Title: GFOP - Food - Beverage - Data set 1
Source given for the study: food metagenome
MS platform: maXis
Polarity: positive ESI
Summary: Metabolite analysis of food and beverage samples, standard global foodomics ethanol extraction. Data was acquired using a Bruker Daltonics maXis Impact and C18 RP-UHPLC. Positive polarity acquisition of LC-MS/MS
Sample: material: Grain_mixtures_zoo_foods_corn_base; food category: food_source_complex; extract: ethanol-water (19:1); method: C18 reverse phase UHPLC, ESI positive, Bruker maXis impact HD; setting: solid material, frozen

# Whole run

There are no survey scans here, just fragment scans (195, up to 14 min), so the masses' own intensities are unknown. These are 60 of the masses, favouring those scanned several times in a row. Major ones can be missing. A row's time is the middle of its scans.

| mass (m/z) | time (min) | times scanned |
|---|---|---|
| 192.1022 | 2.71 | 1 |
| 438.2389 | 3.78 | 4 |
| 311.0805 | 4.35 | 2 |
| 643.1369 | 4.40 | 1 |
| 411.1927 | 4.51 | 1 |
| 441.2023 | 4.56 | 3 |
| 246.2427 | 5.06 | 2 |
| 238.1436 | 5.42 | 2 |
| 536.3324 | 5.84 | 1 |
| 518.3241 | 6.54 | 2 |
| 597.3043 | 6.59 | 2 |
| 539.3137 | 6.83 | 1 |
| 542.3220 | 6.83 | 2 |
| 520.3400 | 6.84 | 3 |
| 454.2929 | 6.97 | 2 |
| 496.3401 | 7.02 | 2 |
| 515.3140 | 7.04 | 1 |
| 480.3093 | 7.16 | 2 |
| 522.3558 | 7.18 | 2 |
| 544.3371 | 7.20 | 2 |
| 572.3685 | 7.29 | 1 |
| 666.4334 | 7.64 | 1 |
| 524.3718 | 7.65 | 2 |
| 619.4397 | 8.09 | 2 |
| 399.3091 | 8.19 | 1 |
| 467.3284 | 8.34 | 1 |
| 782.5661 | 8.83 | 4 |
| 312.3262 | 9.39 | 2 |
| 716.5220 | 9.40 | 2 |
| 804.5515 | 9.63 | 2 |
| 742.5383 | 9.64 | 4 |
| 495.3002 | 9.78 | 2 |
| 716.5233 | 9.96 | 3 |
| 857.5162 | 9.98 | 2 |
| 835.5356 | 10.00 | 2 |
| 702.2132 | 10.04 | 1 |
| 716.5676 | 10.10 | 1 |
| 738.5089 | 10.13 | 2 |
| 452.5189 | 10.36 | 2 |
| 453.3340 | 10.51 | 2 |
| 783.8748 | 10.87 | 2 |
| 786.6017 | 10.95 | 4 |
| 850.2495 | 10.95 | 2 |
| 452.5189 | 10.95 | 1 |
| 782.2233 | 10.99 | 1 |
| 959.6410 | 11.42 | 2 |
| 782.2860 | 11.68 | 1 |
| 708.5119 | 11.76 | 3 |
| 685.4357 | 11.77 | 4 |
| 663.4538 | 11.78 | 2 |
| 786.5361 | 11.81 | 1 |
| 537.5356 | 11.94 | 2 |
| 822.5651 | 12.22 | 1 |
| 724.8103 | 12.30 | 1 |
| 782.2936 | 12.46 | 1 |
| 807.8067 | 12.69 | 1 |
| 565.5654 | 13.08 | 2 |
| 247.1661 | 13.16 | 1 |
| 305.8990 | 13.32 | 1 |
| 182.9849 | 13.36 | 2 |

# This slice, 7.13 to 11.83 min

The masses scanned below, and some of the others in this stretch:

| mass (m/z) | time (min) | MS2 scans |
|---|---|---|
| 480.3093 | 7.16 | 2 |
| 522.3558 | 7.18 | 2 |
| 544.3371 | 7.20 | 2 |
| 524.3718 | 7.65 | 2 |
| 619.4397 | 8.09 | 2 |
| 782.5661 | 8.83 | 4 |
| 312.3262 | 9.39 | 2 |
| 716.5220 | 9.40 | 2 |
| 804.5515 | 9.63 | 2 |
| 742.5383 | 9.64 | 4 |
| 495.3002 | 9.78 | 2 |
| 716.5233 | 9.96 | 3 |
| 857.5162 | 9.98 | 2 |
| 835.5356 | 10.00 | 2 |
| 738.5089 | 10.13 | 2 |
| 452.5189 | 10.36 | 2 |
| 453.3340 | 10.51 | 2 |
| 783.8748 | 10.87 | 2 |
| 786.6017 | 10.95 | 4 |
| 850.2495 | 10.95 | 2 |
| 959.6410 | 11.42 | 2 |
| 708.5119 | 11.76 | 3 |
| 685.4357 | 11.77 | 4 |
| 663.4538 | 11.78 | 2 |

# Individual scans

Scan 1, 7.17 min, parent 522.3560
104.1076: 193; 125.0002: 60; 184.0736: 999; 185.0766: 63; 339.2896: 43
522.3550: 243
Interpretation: [M+H]+ of LPC 18:1, C26H52NO7P (rule-based lipid annotation).
Assigned peaks:
- 522.3550 C26H53NO7P+ (precursor)
- 184.0736 C5H15NO4P+
- 125.0002 C2H6O4P+
- 104.1076 C5H14NO+

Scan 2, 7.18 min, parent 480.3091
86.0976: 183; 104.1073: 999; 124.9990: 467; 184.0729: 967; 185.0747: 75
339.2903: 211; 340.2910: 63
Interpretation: Ion formula C23H47NO7P+; adduct and structure open. Confidence 1.00.
Assigned peaks:
- 339.2903 C21H39O3+
- 104.1073 C5H14NO+
- 86.0976 C5H12N+

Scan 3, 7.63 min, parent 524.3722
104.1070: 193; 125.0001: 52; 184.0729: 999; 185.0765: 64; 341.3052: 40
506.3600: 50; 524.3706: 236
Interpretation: Lipid: LPC 18:0 (C26H54NO7P, [M+H]+).
Assigned peaks:
- 524.3706 C26H55NO7P+ (precursor)
- 125.0001 C2H6O4P+
- 104.1070 C5H14NO+

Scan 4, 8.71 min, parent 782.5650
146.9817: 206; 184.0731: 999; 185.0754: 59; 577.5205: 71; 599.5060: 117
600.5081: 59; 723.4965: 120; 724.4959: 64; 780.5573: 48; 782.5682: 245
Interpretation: Ion formula C42H82NNaO8P+; adduct and structure open. Confidence 0.97. Likely class: Glycerophospholipids.
Assigned peaks:
- 782.5682 C42H82NNaO8P+ (precursor)
- 723.4965 C39H73NaO8P+ (loss of C3H9N)
- 599.5060 C39H67O4+
- 146.9817 C2H5NaO4P+

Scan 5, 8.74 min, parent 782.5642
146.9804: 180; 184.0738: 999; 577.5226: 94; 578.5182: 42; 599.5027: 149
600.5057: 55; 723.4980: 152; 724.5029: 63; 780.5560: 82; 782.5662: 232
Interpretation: Ion formula C42H82NNaO8P+; adduct and structure open. Confidence 0.97.
Assigned peaks:
- 782.5662 C42H82NNaO8P+ (precursor)
- 723.4980 C39H73NaO8P+ (loss of C3H9N)
- 599.5027 C37H68NaO4+
- 577.5226 C37H69O4+

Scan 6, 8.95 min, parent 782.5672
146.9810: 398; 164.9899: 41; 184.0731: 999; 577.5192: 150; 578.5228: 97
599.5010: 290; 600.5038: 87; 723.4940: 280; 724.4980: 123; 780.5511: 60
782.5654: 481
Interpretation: Ion formula C42H82NNaO8P+; adduct and structure open. Confidence 0.97.
Assigned peaks:
- 782.5654 C42H82NNaO8P+ (precursor)
- 723.4940 C39H73NaO8P+ (loss of C3H9N)
- 577.5192 C35H70NaO4+

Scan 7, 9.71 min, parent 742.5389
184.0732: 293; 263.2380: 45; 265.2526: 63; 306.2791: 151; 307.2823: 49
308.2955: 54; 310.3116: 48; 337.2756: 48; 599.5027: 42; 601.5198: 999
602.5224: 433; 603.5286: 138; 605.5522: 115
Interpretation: Ion formula C41H77NO8P+; adduct and structure open. Confidence 0.99.
Assigned peaks:
- 605.5522 C39H73O4+
- 601.5198 C39H69O4+
- 337.2756 C21H37O3+
- 310.3116 C20H40NO+
- 308.2955 C20H38NO+
- 265.2526 C18H33O+
- 263.2380 C18H31O+
- 184.0732 C5H15NO4P+

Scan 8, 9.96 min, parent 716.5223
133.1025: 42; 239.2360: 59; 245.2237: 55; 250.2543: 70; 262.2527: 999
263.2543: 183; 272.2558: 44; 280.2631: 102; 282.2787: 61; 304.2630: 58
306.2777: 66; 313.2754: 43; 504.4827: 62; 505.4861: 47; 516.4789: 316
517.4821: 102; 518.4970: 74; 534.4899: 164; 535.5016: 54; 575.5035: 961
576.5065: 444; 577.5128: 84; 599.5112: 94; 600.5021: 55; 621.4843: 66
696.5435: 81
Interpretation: phosphatidylethanolamine; PE 34:2; C39H74NO8P; [M+H]+.
Assigned peaks:
- 600.5021 C38H66NO4+
- 534.4899 C34H64NO3+
- 516.4789 C34H62NO2+
- 313.2754 C19H37O3+
- 250.2543 C17H32N+
- 133.1025 C10H13+

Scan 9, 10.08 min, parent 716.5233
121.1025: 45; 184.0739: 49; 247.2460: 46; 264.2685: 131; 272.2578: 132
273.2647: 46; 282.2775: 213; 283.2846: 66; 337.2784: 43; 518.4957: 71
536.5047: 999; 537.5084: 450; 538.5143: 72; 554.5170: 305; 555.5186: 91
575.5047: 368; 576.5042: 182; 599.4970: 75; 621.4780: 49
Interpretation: [M+H]+ of PE 34:2, C39H74NO8P (rule-based lipid annotation). Sum composition; the individual chains are not resolved.
Assigned peaks:
- 575.5047 C37H67O4+
- 554.5170 C34H68NO4+
- 536.5047 C34H66NO3+
- 518.4957 C34H64NO2+
- 121.1025 C9H13+

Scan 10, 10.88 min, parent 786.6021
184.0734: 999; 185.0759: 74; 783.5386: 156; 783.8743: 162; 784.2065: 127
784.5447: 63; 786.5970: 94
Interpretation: Level 3: PC 36:2 | C44H84NO8P | [M+H]+.
Assigned peaks:
- 786.5970 C44H85NO8P+ (precursor)
- 184.0734 C5H15NO4P+

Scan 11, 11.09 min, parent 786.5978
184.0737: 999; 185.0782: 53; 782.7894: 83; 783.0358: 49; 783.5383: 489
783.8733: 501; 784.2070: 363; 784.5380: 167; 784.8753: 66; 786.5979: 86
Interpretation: Fragments are those of a phosphatidylcholine. Mass fits PC 36:2, C44H84NO8P, as [M+H]+.
Assigned peaks:
- 786.5979 C44H85NO8P+ (precursor)
- 184.0737 C5H15NO4P+

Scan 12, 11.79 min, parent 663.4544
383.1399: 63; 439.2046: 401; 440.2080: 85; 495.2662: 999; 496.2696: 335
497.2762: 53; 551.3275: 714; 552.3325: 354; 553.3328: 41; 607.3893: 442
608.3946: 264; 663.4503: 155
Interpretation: [M+H]+, C42H63O4P, CC(C)(C)c1ccc(OP(=O)(Oc2ccc(C(C)(C)C)cc2C(C)(C)C)Oc2ccc(C(C)(C)C)cc2C(C)(C)C)c(C(C)(C)C)c1, Tris(2,4-di-tert-butylphenyl)phosphate [level 2].
Assigned peaks:
- 663.4503 C42H64O4P+ (precursor)
- 495.2662 C30H40O4P+
- 439.2046 C26H32O4P+

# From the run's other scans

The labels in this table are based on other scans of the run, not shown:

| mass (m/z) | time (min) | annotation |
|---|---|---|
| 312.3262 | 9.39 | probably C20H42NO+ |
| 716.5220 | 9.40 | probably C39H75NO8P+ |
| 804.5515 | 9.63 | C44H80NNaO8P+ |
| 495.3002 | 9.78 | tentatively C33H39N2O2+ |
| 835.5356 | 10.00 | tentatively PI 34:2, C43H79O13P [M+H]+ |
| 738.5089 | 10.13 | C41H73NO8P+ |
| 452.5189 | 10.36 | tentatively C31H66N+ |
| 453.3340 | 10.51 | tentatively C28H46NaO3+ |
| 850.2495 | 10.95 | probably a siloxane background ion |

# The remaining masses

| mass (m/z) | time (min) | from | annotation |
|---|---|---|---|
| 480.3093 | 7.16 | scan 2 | C23H47NO7P+ |
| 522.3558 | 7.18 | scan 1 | LPC 18:1, C26H52NO7P [M+H]+ |
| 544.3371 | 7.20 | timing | probably [M+Na]+ of the molecule that gives 522.3558 (LPC 18:1) |
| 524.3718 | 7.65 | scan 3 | LPC 18:0, C26H54NO7P [M+H]+ |
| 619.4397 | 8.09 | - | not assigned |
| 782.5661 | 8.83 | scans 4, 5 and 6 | C42H82NNaO8P+ |
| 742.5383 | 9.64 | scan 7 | C41H77NO8P+ |
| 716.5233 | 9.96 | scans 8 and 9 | PE 34:2, C39H74NO8P [M+H]+ |
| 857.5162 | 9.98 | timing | probably [M+Na]+ of the molecule that gives 835.5356 (tentatively PI 34:2) |
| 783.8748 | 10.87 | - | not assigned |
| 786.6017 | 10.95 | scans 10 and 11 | PC 36:2, C44H84NO8P [M+H]+ |
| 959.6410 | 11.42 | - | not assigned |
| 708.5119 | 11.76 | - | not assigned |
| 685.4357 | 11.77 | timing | probably [M+Na]+ of the molecule that gives 663.4538 (putatively Tris(2,4-di-tert-butylphenyl)phosphate), usually a lab contaminant |
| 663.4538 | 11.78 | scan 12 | putatively Tris(2,4-di-tert-butylphenyl)phosphate, C42H63O4P [M+H]+, usually a lab contaminant |

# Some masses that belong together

- At 7.18 min, 2 masses probably come from one molecule, LPC 18:1 (C26H52NO7P): 522.3558 [M+H]+ and 544.3371 [M+Na]+.
- At 10.00 min, 2 masses probably come from one molecule, tentatively PI 34:2 (C43H79O13P): 835.5356 [M+H]+ and 857.5162 [M+Na]+.
- At 11.78 min, 2 masses probably come from one molecule, putatively Tris(2,4-di-tert-butylphenyl)phosphate (C42H63O4P), usually a lab contaminant: 663.4538 [M+H]+ and 685.4357 [M+Na]+.